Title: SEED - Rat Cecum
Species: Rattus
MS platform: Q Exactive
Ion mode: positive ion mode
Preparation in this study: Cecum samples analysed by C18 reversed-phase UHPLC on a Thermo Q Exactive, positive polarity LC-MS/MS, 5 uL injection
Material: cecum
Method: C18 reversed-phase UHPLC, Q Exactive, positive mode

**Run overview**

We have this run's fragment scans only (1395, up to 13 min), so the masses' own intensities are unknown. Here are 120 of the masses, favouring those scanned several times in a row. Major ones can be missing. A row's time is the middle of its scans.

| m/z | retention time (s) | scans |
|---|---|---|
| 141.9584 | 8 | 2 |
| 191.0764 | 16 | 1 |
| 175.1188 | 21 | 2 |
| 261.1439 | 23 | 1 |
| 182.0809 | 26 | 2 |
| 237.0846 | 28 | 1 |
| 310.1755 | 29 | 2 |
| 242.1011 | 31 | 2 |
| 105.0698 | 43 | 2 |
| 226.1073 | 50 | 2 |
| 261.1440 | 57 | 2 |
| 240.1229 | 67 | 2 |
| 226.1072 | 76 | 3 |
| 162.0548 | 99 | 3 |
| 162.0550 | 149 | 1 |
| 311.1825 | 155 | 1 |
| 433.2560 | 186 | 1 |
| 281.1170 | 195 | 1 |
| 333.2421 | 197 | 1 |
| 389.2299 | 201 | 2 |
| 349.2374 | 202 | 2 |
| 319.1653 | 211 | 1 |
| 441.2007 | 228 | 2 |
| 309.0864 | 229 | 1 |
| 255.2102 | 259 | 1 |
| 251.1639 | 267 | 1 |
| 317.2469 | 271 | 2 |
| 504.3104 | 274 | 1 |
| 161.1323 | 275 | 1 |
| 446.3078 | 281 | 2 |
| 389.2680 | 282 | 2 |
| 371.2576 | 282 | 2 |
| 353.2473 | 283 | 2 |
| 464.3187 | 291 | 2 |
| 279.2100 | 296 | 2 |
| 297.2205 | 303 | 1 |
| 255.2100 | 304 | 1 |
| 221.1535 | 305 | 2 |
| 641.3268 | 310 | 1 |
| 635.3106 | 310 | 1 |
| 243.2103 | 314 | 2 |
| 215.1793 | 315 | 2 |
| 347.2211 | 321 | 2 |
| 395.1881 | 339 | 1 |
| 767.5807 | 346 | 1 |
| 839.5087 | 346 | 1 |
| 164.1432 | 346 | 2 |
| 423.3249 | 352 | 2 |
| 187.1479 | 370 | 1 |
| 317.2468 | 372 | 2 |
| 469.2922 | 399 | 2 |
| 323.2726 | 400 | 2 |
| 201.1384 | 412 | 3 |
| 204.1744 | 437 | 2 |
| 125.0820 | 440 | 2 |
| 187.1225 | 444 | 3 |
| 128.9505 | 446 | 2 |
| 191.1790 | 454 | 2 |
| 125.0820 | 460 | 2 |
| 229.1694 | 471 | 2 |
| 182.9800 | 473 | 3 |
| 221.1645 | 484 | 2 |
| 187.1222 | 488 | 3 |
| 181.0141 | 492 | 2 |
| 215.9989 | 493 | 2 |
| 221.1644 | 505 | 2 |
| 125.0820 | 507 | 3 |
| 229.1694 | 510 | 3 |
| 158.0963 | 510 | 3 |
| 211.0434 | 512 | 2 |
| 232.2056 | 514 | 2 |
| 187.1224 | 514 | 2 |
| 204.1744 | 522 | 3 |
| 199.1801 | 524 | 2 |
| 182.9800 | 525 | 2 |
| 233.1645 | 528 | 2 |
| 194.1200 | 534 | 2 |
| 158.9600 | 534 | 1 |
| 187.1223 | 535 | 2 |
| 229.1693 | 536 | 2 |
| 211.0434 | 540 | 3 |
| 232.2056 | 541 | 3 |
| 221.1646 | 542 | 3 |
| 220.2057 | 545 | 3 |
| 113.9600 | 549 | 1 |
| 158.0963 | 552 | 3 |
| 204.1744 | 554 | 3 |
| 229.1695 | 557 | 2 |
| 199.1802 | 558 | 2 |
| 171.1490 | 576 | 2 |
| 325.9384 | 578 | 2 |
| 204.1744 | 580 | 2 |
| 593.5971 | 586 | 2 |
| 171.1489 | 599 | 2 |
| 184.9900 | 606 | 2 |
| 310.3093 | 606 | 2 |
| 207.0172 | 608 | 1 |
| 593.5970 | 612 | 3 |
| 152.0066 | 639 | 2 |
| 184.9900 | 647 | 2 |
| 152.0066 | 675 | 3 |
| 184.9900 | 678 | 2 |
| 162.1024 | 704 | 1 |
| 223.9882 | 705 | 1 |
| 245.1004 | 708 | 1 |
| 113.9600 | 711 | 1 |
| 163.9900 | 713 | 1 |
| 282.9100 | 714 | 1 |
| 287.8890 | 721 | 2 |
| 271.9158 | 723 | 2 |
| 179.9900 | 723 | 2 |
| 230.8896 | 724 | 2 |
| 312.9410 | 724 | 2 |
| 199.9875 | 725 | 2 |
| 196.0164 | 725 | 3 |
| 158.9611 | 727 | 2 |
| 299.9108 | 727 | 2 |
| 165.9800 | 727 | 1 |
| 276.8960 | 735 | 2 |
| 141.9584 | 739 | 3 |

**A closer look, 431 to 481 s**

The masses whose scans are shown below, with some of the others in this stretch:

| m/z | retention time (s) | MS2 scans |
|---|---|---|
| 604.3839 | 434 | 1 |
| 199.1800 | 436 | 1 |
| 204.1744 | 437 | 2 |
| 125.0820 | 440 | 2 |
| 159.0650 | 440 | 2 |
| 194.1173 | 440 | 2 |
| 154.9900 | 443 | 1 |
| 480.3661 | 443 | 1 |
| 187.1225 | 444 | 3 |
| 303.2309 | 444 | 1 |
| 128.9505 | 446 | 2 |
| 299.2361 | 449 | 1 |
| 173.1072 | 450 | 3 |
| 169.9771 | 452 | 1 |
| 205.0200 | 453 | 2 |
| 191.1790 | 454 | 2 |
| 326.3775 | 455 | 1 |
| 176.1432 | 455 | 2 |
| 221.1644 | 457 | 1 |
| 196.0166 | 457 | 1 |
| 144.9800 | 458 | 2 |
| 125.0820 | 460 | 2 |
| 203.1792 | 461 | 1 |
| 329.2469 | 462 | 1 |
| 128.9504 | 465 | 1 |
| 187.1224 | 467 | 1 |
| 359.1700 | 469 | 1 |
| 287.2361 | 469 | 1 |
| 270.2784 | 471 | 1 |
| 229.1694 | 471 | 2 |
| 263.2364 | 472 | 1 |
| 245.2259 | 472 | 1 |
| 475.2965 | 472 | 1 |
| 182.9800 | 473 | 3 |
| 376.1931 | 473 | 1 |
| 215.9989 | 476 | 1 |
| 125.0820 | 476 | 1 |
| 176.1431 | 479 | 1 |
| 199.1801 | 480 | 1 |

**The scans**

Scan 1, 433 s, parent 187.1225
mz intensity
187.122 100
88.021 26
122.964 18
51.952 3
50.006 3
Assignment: Tentative composition C12H15N2+. This scan alone may not settle the call.

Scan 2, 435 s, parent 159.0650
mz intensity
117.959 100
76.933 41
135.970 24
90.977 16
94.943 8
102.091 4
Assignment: Reads as inorganic or metal-containing ion.

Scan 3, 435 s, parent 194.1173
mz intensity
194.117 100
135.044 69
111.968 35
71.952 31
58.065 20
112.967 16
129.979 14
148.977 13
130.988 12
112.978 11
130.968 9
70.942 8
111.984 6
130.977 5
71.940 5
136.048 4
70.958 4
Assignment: C11H16NO2+; most likely C11H16NO2 as [M]+. No structure assigned.

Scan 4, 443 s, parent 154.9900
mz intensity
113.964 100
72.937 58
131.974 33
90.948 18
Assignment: Reads as inorganic or metal-containing ion.

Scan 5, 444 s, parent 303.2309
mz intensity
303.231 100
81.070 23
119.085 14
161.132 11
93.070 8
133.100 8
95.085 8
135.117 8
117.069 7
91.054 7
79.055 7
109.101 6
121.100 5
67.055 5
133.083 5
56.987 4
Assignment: Ion formula C20H31O2+; adduct and structure open.
Peaks: 303.231: C20H31O2+ (precursor) | 161.132: C12H17+ | 135.117: C10H15+ | 133.100: C10H13+ | 121.100: C9H13+ | 119.085: C9H11+ | 117.069: C9H9+ | 109.101: C8H13+ | 95.085: C7H11+ | 93.070: C7H9+ | 91.054: C7H7+ | 81.070: C6H9+ | 79.055: C6H7+ | 67.055: C5H7+

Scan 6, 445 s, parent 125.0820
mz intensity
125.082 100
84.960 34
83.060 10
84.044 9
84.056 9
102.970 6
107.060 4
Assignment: C5H9N4+; most likely C5H8N4 as [M+H]+. No structure assigned.

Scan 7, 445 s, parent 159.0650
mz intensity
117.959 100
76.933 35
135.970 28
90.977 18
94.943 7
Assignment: Reads as inorganic or metal-containing ion.

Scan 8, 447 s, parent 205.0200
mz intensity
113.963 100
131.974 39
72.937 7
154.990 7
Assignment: Reads as inorganic or metal-containing ion.

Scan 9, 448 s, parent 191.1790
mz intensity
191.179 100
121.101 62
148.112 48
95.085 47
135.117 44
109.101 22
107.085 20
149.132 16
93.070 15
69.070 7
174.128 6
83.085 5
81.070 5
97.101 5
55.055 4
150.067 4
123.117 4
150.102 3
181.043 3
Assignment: Ion formula C14H23+; adduct and structure open.
Peaks: 191.179: C14H23+ (precursor) | 149.132: C11H17+ loss of C3H6 | 135.117: C10H15+ loss of C4H8 | 123.117: C9H15+ loss of C5H8 | 121.101: C9H13+ loss of C5H10 | 109.101: C8H13+ loss of C6H10 | 107.085: C8H11+ loss of C6H12 | 97.101: C7H13+ loss of C7H10 | 95.085: C7H11+ loss of C7H12 | 93.070: C7H9+ loss of C7H14 | 83.085: C6H11+ | 81.070: C6H9+ | 69.070: C5H9+ | 55.055: C4H7+

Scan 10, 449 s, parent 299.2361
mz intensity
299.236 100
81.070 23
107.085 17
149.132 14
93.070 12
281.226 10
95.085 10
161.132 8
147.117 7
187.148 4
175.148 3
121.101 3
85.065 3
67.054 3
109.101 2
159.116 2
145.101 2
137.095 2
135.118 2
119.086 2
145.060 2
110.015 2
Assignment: Ion formula C21H31O+; adduct and structure open. Class: Steroids and steroid derivatives.
Peaks: 299.236: C21H31O+ (precursor) | 281.226: C21H29+ loss of H2O | 187.148: C14H19+ | 175.148: C13H19+ | 161.132: C12H17+ | 159.116: C12H15+ | 149.132: C11H17+ | 147.117: C11H15+ | 145.101: C11H13+ | 137.095: C9H13O+ | 135.118: C10H15+ | 121.101: C9H13+ | 119.086: C9H11+ | 109.101: C8H13+ | 107.085: C8H11+ | 95.085: C7H11+ | 93.070: C7H9+ | 85.065: C5H9O+ | 81.070: C6H9+ | 67.054: C5H7+

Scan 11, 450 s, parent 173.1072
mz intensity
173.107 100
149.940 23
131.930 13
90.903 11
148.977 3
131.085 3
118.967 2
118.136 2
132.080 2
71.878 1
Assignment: Reads as inorganic or metal-containing ion. This scan alone may not settle the call.

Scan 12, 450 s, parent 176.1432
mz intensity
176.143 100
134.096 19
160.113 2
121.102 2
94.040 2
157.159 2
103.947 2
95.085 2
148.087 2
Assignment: Ion formula C12H18N+; adduct and structure open.
Peaks: 176.143: C12H18N+ (precursor) | 160.113: C11H14N+ loss of CH4 | 134.096: C9H12N+ loss of C3H6 | 121.102: C9H13+ loss of C3H5N | 95.085: C7H11+ loss of C5H7N

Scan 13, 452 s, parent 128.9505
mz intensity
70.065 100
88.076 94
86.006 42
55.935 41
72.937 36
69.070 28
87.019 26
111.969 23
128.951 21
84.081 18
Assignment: Reads as iron adduct ion (FeC2H3NO2+). This scan alone may not settle the call.

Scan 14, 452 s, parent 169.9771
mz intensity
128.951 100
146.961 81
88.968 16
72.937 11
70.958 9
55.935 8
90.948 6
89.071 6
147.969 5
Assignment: Reads as inorganic or metal-containing ion.

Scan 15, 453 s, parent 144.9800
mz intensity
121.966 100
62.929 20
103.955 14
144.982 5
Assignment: Reads as inorganic or metal-containing ion. This scan alone may not settle the call.

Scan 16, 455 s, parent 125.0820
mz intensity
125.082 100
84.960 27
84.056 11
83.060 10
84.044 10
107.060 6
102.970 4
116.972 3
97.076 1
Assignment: Tentative composition C5H9N4+.

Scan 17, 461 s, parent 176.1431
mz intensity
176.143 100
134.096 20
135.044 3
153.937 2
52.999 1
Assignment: Ion formula C12H18N+; adduct and structure open.
Peaks: 176.143: C12H18N+ (precursor) | 134.096: C9H12N+ loss of C3H6

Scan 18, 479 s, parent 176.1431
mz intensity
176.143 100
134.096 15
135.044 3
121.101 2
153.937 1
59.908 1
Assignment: Ion formula C12H18N+; adduct and structure open.
Peaks: 176.143: C12H18N+ (precursor) | 134.096: C9H12N+ loss of C3H6 | 121.101: C9H13+ loss of C3H5N

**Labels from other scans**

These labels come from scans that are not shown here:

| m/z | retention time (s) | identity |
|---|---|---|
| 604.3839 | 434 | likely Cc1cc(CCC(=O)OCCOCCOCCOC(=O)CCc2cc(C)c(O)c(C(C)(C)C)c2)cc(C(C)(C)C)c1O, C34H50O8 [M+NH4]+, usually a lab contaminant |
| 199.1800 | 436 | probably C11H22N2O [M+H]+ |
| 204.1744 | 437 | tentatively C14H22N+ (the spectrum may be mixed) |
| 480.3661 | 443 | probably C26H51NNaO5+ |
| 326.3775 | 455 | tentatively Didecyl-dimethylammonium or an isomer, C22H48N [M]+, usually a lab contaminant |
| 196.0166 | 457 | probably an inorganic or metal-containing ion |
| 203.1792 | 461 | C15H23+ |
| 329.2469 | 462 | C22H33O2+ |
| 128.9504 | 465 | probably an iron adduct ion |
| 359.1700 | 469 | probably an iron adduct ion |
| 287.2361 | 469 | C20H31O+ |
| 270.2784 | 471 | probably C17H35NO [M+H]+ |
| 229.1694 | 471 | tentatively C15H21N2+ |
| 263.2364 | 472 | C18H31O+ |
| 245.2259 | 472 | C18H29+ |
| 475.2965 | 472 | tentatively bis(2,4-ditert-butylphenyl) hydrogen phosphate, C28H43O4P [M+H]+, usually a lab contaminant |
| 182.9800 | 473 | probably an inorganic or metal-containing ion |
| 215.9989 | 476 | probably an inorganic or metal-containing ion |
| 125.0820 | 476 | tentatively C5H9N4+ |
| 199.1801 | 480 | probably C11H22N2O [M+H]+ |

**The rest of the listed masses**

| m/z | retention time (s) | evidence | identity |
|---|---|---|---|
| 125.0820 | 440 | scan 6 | probably C5H8N4 [M+H]+ |
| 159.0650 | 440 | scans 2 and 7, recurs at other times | probably an inorganic or metal-containing ion (perhaps background, or a peak's tail) |
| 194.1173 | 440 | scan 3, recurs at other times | probably C11H16NO2 [M]+ (perhaps background, or a peak's tail) |
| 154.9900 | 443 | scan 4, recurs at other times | probably an inorganic or metal-containing ion (perhaps background, or a peak's tail) |
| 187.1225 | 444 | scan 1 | tentatively C12H15N2+ |
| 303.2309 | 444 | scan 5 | C20H31O2+ |
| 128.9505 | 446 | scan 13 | probably an iron adduct ion |
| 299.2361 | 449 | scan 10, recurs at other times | C21H31O+ (perhaps background, or a peak's tail) |
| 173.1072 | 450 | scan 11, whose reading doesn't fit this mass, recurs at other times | unknown (perhaps background, or a peak's tail) |
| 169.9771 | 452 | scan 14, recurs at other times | probably an inorganic or metal-containing ion (perhaps background, or a peak's tail) |
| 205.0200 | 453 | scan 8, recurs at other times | probably an inorganic or metal-containing ion (perhaps background, or a peak's tail) |
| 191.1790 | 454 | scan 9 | C14H23+ |
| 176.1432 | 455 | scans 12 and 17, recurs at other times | C12H18N+ (perhaps background, or a peak's tail) |
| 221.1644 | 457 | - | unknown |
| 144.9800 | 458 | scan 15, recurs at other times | probably an inorganic or metal-containing ion (perhaps background, or a peak's tail) |
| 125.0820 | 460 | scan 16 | tentatively C5H9N4+ |
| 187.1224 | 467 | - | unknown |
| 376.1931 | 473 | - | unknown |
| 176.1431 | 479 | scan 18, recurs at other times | C12H18N+ (perhaps background, or a peak's tail) |